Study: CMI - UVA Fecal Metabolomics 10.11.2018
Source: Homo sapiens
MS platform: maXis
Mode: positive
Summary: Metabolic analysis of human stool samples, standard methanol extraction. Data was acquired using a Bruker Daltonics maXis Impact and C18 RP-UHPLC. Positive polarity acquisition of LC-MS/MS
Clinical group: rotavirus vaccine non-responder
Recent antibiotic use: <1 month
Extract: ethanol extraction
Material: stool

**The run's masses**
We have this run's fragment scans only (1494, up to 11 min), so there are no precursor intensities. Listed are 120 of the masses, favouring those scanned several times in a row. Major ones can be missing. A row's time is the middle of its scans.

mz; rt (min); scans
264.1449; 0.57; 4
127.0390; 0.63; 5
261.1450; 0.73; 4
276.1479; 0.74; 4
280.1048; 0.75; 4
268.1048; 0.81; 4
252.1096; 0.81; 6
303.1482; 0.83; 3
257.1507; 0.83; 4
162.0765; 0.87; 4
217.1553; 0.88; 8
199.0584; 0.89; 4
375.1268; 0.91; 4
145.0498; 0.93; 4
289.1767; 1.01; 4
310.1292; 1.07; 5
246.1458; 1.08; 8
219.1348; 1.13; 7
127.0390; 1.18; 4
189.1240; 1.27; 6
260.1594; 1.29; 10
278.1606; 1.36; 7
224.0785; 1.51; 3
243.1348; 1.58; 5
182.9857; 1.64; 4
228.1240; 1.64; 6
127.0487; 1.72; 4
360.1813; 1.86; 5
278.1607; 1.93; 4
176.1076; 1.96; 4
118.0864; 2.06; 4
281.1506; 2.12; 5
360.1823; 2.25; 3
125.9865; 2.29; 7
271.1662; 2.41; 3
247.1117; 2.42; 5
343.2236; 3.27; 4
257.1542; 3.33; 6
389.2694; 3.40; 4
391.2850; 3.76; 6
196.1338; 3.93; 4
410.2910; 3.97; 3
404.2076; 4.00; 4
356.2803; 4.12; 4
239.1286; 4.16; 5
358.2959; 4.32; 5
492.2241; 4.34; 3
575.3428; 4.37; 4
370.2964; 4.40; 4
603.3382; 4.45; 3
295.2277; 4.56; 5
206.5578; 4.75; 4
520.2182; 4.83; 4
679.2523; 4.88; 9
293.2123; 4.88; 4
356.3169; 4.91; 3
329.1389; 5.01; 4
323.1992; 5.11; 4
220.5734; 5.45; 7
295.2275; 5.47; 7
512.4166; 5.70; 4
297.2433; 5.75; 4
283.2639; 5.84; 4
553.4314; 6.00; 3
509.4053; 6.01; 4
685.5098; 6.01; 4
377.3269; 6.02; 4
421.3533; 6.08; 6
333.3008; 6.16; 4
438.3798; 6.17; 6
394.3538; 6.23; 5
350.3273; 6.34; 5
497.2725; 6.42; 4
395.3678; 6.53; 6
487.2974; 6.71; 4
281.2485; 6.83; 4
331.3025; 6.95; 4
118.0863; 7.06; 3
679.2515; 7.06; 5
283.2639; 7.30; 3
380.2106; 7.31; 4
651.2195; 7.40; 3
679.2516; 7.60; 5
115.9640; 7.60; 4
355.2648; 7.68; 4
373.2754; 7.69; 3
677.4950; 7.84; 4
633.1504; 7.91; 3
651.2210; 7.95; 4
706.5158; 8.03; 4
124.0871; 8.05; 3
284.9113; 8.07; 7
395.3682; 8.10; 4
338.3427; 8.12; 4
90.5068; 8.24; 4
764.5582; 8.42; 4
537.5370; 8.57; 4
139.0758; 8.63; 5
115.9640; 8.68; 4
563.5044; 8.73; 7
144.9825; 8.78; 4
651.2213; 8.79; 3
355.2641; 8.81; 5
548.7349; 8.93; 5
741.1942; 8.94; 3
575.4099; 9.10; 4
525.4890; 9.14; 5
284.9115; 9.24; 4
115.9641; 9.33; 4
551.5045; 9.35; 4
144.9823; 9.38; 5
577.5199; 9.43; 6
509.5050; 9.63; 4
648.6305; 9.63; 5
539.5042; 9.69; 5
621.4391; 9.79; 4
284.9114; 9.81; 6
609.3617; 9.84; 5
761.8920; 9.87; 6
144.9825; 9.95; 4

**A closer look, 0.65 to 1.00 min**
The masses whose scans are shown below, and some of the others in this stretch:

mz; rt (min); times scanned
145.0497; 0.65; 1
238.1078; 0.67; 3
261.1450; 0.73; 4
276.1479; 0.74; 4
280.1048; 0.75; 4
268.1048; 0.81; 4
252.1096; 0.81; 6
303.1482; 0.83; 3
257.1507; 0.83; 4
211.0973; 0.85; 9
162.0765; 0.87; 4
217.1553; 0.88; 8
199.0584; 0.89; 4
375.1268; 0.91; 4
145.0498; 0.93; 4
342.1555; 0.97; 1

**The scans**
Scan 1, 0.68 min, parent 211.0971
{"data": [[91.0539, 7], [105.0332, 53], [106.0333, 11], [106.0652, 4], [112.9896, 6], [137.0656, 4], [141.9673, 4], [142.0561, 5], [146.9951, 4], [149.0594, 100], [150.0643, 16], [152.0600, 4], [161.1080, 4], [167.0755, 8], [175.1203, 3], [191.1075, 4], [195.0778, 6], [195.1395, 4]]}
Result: Likely 2-(2-Hydroxyethoxy)ethyl benzoate, O=C(OCCOCCO)c1ccccc1 (C11H14O4, [M+H]+). A better scan would help confirm this. (p = 0.77).
Annotated peaks: 149.0594 = C9H9O2+ (*CCOC(=O)c1ccccc1); 105.0332 = C7H5O+ benzoyl; 91.0539 = C7H7+
Chance of each structure for C11H14O4 [M+H]+: 2-(2-Hydroxyethoxy)ethyl benzoate, O=C(OCCOCCO)c1ccccc1, p=77%; other, p=23%

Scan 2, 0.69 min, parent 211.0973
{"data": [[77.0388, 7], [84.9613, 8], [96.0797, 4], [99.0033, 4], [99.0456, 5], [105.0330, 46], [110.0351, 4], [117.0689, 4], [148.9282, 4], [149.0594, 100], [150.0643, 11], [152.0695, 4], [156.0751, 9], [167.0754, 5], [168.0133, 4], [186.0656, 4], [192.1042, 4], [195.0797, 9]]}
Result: Likely 2-(2-Hydroxyethoxy)ethyl benzoate, O=C(OCCOCCO)c1ccccc1 (C11H14O4, [M+H]+). A better scan would help confirm this. (p = 0.77).
Annotated peaks: 149.0594 = C9H9O2+ (*CCOC(=O)c1ccccc1); 105.0330 = C7H5O+ benzoyl; 77.0388 = C6H5+ phenyl
Chance of each structure for C11H14O4 [M+H]+: 2-(2-Hydroxyethoxy)ethyl benzoate, O=C(OCCOCCO)c1ccccc1, p=77%; other, p=23%

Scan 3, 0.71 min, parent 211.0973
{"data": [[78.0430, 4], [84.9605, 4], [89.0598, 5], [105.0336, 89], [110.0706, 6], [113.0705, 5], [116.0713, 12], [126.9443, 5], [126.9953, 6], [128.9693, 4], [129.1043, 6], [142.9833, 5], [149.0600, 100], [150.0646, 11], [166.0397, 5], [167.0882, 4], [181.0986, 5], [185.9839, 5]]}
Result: Likely 2-(2-Hydroxyethoxy)ethyl benzoate, O=C(OCCOCCO)c1ccccc1 (C11H14O4, [M+H]+). A better scan would help confirm this. (p = 0.77).
Annotated peaks: 149.0600 = C9H9O2+ (*CCOC(=O)c1ccccc1); 105.0336 = C7H5O+ benzoyl; 89.0598 = C4H9O2+ (*CCOCCO)
Chance of each structure for C11H14O4 [M+H]+: 2-(2-Hydroxyethoxy)ethyl benzoate, O=C(OCCOCCO)c1ccccc1, p=77%; other, p=23%

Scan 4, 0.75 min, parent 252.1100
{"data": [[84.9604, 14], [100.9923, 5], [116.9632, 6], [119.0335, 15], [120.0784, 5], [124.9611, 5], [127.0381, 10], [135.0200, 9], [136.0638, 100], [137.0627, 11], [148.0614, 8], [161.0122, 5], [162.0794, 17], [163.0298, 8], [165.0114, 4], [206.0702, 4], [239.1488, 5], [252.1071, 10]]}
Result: C10H14N5O3+; most likely C10H13N5O3 as [M+H]+. No structure assigned. (p = 0.89).
Annotated peaks: 252.1071 = C10H14N5O3+ precursor; 162.0794 = C9H10N2O+•; 148.0614 = C6H6N5+; 136.0638 = C7H8N2O+•; 127.0381 = C6H7O3+
Chance of each structure for C10H13N5O3 [M+H]+: cordycepin, Nc1ncnc2c1ncn2C1OC(CO)CC1O, p=10%; 5'-deoxyadenosine, CC1OC(n2cnc3c(N)ncnc32)C(O)C1O, p=4%; Oxetanocin A, Nc1ncnc2c1ncn2C1OC(CO)C1CO, p=4%; other, p=82%

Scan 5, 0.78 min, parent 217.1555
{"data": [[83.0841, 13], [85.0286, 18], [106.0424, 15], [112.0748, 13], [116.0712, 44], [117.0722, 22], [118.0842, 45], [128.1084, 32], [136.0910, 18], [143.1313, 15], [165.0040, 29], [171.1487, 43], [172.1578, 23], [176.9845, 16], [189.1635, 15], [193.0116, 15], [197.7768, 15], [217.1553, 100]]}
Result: Ion formula C10H21N2O3+; adduct and structure open. A better scan would help confirm this.

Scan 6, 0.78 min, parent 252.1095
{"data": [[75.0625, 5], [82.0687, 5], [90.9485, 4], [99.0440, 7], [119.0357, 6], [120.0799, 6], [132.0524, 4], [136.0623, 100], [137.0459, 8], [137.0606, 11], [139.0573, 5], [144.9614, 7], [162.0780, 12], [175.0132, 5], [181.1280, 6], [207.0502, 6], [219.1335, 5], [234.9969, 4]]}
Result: C10H14N5O3+; most likely C10H13N5O3 as [M+H]+. No structure assigned. (p = 0.90). Likely class: Purine nucleosides.
Annotated peaks: 207.0502 = C8H7N4O3+; 162.0780 = C7H8N5+; 137.0459 = C5H5N4O+; 136.0623 = C5H6N5+; 120.0799 = C8H10N+; 119.0357 = C5H3N4+; 99.0440 = C5H7O2+
Chance of each structure for C10H13N5O3 [M+H]+: cordycepin, Nc1ncnc2c1ncn2C1OC(CO)CC1O, p=14%; 5'-deoxyadenosine, CC1OC(n2cnc3c(N)ncnc32)C(O)C1O, p=6%; Oxetanocin A, Nc1ncnc2c1ncn2C1OC(CO)C1CO, p=5%; Deoxyadenosine, Nc1ncnc2c1ncn2C1CC(O)C(CO)O1, p=4%; other, p=71%

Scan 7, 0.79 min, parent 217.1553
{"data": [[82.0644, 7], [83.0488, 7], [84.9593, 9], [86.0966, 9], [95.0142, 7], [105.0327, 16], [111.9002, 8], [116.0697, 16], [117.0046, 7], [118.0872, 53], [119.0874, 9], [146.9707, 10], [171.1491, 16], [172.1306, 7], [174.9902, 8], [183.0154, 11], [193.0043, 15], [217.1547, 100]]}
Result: Best ion formula, uncertain: C10H21N2O3+. A better scan would help confirm this.

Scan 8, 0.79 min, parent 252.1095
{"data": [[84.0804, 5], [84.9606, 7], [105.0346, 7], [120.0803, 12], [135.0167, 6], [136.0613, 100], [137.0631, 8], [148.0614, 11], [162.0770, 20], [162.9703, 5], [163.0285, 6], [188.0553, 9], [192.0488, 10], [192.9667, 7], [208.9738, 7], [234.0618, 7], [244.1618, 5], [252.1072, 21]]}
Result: C10H14N5O3+; most likely C10H13N5O3 as [M+H]+. No structure assigned. (p = 0.77).
Annotated peaks: 252.1072 = C10H14N5O3+ precursor; 162.0770 = C7H8N5+; 148.0614 = C6H6N5+; 136.0613 = C5H6N5+; 120.0803 = C8H10N+; 84.0804 = C5H10N+
Chance of each structure for C10H13N5O3 [M+H]+: cordycepin, Nc1ncnc2c1ncn2C1OC(CO)CC1O, p=10%; Oxetanocin A, Nc1ncnc2c1ncn2C1OC(CO)C1CO, p=5%; 5'-deoxyadenosine, CC1OC(n2cnc3c(N)ncnc32)C(O)C1O, p=3%; other, p=82%

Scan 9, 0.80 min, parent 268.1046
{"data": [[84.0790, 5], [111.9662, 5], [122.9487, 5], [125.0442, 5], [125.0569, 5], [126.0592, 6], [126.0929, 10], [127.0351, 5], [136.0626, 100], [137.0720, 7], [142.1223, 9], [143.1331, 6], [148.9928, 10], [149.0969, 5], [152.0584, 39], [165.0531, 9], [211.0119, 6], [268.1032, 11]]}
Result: [M+H]+ of C10H13N5O4; a weak lead is Adenosine, Nc1ncnc2c1ncn2C1OC(CO)C(O)C1O or something close to it. (p = 0.58).
Annotated peaks: 268.1032 = C10H14N5O4+ precursor; 152.0584 = C7H8N2O2+•

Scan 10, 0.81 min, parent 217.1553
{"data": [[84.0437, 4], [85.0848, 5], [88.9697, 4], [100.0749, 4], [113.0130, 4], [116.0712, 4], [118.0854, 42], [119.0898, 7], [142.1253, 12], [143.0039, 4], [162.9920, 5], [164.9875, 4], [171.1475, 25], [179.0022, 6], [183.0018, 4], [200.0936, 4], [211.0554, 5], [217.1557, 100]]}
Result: C10H21N2O3+; most likely C10H20N2O3 as [M+H]+. No structure assigned.

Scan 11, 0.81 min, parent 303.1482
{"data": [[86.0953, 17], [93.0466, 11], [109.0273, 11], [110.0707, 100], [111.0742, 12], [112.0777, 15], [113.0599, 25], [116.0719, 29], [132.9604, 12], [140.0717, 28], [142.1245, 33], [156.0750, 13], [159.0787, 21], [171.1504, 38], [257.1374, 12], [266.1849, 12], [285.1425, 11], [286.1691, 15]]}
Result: By mass alone: 113.0599 C6H9O2+, 110.0707 C5H8N3+. Commonly read as 110.0707 (histidine immonium), though other structures fit. No confident formula. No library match.

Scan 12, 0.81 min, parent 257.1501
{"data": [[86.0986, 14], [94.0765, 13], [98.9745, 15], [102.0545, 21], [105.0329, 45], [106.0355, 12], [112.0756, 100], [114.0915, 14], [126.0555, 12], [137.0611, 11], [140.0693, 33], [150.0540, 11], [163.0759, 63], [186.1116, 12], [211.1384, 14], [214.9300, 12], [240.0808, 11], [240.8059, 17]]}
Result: Best ion formula, uncertain: C12H21N2O4+. (p = 0.57).
Annotated peaks: 186.1116 = C9H16NO3+; 163.0759 = C10H11O2+; 126.0555 = C6H8NO2+; 114.0915 = C6H12NO+; 112.0756 = C6H10NO+; 105.0329 = C7H5O+; 102.0545 = C4H8NO2+

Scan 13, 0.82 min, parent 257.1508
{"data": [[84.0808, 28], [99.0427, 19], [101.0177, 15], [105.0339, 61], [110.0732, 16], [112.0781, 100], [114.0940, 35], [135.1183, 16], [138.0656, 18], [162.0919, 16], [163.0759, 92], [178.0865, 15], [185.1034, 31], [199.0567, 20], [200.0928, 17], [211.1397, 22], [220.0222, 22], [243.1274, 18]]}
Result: By mass alone: 84.0808 C5H10N+. Commonly read as 84.0808 (lysine or pipecolate immonium), though other structures fit. No confident formula. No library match.

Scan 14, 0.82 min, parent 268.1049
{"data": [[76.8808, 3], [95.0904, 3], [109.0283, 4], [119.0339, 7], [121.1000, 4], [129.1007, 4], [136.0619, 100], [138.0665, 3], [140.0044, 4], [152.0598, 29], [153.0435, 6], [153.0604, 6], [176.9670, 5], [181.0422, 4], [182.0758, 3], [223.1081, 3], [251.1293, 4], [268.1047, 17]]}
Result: [M+H]+ of C10H13N5O4; a weak lead is Adenosine, Nc1ncnc2c1ncn2C1OC(CO)C(O)C1O or something close to it. (p = 0.56).
Annotated peaks: 268.1047 = C10H14N5O4+ precursor; 136.0619 = C5H6N5+; 119.0339 = C4H7O4+
Chance of each structure for C10H13N5O4 [M+H]+: Adenosine, Nc1ncnc2c1ncn2C1OC(CO)C(O)C1O, p=7%; 2-(hydroxymethyl)-5-(2-imino-1H-purin-9-yl)oxolane-3,4-diol, N=c1nc2c(c[nH]1)ncn2C1OC(CO)C(O)C1O, p=6%; 2-(6-aminopurin-9-yl)-4-(hydroxymethyl)oxolane-3,4-diol, Nc1ncnc2c1ncn2C1OCC(O)(CO)C1O, p=3%; other, p=84%

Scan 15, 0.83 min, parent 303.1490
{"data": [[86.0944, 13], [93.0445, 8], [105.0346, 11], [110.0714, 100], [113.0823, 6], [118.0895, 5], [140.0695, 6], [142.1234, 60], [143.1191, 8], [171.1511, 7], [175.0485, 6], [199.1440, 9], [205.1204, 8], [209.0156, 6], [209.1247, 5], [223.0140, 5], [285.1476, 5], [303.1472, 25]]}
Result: By mass alone: 113.0823 C4H9N4+, 110.0714 C5H8N3+, 93.0445 C5H5N2+. Commonly read as 110.0714 (histidine immonium), though other structures fit. No confident formula. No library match.

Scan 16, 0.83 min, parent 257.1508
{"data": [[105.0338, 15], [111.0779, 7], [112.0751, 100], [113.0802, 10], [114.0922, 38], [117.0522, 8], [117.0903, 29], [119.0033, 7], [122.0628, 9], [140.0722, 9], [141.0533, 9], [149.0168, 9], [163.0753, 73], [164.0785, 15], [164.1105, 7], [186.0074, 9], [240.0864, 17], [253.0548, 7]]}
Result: No confident formula. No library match.

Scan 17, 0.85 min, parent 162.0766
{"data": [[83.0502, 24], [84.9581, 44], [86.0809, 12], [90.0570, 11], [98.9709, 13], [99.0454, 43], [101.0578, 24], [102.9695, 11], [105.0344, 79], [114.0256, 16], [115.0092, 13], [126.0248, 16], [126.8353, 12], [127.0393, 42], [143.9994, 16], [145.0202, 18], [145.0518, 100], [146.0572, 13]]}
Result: Ion formula C6H12NO4+; adduct and structure open. A better scan would help confirm this. Much of the strong signal is not assigned to this ion.

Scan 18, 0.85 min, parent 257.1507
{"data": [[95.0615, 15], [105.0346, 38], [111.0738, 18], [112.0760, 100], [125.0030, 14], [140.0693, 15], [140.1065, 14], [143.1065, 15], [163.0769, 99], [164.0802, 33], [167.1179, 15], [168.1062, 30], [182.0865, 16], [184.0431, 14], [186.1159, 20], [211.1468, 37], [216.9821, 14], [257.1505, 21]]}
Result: By mass alone: 167.1179 C9H15N2O+, 143.1065 C8H15O2+, 112.0760 C6H10NO+. No confident formula. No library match.

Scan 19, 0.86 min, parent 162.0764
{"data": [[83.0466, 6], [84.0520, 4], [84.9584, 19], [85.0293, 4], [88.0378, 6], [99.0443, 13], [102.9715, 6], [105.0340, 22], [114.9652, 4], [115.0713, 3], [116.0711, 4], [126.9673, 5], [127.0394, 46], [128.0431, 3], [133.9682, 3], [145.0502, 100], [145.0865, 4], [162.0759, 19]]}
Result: Ion formula C6H12NO4+; adduct and structure open. A better scan would help confirm this. (p = 0.95).
Annotated peaks: 162.0759 = C6H12NO4+ precursor; 145.0502 = C6H9O4+; 127.0394 = C6H7O3+; 99.0443 = C5H7O2+; 85.0293 = C4H5O2+

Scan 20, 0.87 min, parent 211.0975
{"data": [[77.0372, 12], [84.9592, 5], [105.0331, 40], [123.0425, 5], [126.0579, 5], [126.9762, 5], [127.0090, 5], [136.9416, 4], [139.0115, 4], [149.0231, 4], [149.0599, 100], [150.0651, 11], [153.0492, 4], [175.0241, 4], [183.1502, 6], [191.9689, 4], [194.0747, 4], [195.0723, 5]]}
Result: Ion formula C11H15O4+; adduct and structure open. A better scan would help confirm this. (p = 0.93).
Annotated peaks: 149.0599 = C9H9O2+; 105.0331 = C7H5O+
Chance of each structure for C11H14O4 [M+H]+: 2-(2-Hydroxyethoxy)ethyl benzoate, O=C(OCCOCCO)c1ccccc1, p=17%; other, p=83%

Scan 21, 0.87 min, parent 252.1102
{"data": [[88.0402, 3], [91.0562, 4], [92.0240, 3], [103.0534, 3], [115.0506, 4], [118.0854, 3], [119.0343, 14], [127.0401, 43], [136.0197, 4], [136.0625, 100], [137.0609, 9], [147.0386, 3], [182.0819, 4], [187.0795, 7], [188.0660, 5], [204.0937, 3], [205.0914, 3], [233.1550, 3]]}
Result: C10H14N5O3+; most likely C10H13N5O3 as [M+H]+. No structure assigned. (p = 0.86).
Annotated peaks: 136.0625 = C5H6N5+; 119.0343 = C5H3N4+
Chance of each structure for C10H13N5O3 [M+H]+: cordycepin, Nc1ncnc2c1ncn2C1OC(CO)CC1O, p=10%; Oxetanocin A, Nc1ncnc2c1ncn2C1OC(CO)C1CO, p=7%; 5'-deoxyadenosine, CC1OC(n2cnc3c(N)ncnc32)C(O)C1O, p=4%; other, p=79%

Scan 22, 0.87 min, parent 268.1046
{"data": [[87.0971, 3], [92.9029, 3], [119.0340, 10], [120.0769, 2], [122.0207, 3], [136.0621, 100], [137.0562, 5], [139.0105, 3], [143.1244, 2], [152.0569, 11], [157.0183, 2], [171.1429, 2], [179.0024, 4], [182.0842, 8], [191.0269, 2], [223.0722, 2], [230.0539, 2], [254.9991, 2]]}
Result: [M+H]+ of C10H13N5O4; a weak lead is Adenosine, Nc1ncnc2c1ncn2C1OC(CO)C(O)C1O or something close to it. A better scan would help confirm this. (p = 0.52).
Annotated peaks: 152.0569 = C5H6N5O+; 137.0562 = C3H9N2O4+; 136.0621 = C5H6N5+; 119.0340 = C4H7O4+
Chance of each structure for C10H13N5O4 [M+H]+: Adenosine, Nc1ncnc2c1ncn2C1OC(CO)C(O)C1O, p=6%; 2-(hydroxymethyl)-5-(2-imino-1H-purin-9-yl)oxolane-3,4-diol, N=c1nc2c(c[nH]1)ncn2C1OC(CO)C(O)C1O, p=5%; 2-(6-aminopurin-9-yl)-4-(hydroxymethyl)oxolane-3,4-diol, Nc1ncnc2c1ncn2C1OCC(O)(CO)C1O, p=3%; other, p=86%

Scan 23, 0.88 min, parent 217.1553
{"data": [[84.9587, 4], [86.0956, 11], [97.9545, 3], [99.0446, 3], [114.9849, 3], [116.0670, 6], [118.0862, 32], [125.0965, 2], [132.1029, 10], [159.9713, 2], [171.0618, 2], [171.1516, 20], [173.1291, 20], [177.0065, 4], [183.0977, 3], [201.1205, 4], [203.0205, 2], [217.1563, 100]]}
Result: By mass alone: 125.0965 C8H13O+, 118.0862 C5H12NO2+, 99.0446 C5H7O2+. No confident formula. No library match.

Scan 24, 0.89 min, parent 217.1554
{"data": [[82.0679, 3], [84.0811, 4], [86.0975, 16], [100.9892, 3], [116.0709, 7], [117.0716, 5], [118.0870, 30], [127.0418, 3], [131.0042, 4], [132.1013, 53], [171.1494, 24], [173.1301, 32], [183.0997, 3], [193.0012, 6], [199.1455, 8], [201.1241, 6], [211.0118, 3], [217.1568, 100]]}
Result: Mass differences fit CH2O2 to 171.1494. By mass alone: 171.1494 C9H19N2O+, 116.0709 C5H10NO2+, 84.0811 C5H10N+. No confident formula. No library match.

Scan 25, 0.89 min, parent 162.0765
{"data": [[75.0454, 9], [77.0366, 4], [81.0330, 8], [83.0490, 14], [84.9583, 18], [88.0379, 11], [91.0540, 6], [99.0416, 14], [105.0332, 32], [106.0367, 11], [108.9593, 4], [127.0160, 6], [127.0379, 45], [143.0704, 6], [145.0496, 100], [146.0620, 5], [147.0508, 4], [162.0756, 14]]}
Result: Ion formula C6H12NO4+; adduct and structure open. A better scan would help confirm this. (p = 0.95).
Annotated peaks: 162.0756 = C6H12NO4+ precursor; 145.0496 = C6H9O4+; 127.0379 = C6H7O3+; 83.0490 = C5H7O+; 81.0330 = C5H5O+

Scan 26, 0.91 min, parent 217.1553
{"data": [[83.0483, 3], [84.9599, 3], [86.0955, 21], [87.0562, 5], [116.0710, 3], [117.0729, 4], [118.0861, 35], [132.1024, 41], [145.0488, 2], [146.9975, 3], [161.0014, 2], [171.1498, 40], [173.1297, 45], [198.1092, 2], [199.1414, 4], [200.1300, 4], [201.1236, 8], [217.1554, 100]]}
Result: C10H21N2O3+; most likely C10H20N2O3 as [M+H]+. No structure assigned. A better scan would help confirm this. (p = 0.75).
Annotated peaks: 217.1554 = C10H21N2O3+ precursor; 201.1236 = C9H17N2O3+; 171.1498 = C9H19N2O+; 132.1024 = C6H14NO2+; 118.0861 = C5H12NO2+; 116.0710 = C5H10NO2+; 86.0955 = C5H12N+; 83.0483 = C5H7O+

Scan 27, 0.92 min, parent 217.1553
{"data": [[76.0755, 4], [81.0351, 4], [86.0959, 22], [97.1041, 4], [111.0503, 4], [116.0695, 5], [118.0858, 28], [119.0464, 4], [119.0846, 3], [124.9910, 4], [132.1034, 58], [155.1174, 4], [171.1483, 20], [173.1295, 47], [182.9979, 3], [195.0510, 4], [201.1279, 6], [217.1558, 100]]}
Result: Ion formula C10H21N2O3+; adduct and structure open. A better scan would help confirm this.

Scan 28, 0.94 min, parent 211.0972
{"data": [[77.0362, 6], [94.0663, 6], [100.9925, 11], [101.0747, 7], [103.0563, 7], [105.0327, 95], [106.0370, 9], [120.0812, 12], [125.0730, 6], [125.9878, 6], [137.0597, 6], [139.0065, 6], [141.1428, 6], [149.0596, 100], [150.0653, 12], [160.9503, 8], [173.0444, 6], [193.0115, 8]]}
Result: By mass alone: 120.0812 C8H10N+. Ranked ion formulas (unconfirmed): C11H15O4+, score 0.23. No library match.

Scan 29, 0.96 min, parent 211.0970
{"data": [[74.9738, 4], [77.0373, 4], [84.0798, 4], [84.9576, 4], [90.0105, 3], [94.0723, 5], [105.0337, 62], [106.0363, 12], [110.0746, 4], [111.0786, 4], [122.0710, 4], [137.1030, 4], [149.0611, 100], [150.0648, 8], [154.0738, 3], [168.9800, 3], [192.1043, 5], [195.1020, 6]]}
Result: Ion formula C11H15O4+; adduct and structure open. A better scan would help confirm this.

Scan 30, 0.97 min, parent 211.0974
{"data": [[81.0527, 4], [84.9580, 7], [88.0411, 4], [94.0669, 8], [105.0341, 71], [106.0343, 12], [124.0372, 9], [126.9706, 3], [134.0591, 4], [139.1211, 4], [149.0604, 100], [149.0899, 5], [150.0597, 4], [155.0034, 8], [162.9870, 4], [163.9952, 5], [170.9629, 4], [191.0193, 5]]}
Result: C11H15O4+; most likely C11H14O4 as [M+H]+. No structure assigned. A better scan would help confirm this. (p = 0.89).
Annotated peaks: 149.0604 = C9H9O2+; 105.0341 = C7H5O+
Chance of each structure for C11H14O4 [M+H]+: 2-(2-Hydroxyethoxy)ethyl benzoate, O=C(OCCOCCO)c1ccccc1, p=35%; 2-(methoxymethoxy)ethyl benzoate, COCOCCOC(=O)c1ccccc1, p=17%; other, p=48%

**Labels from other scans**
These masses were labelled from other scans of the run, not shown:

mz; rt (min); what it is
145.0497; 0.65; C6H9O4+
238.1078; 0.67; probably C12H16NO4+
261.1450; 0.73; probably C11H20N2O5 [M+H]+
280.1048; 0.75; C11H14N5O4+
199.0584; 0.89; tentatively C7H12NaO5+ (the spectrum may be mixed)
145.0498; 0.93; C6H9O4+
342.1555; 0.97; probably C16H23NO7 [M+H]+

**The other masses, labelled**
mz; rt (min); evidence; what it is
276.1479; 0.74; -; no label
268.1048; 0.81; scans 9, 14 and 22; tentatively Adenosine or an isomer, C10H13N5O4 [M+H]+
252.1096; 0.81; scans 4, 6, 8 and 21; probably C10H13N5O3 [M+H]+
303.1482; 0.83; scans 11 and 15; no label
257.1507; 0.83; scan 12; tentatively C12H21N2O4+
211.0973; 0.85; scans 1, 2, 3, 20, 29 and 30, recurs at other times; likely 2-(2-Hydroxyethoxy)ethyl benzoate, C11H14O4 [M+H]+, usually a lab contaminant (perhaps background, or a peak's tail)
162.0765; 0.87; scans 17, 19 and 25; probably C6H12NO4+ (the spectrum may be mixed)
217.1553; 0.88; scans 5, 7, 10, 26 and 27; probably C10H20N2O3 [M+H]+
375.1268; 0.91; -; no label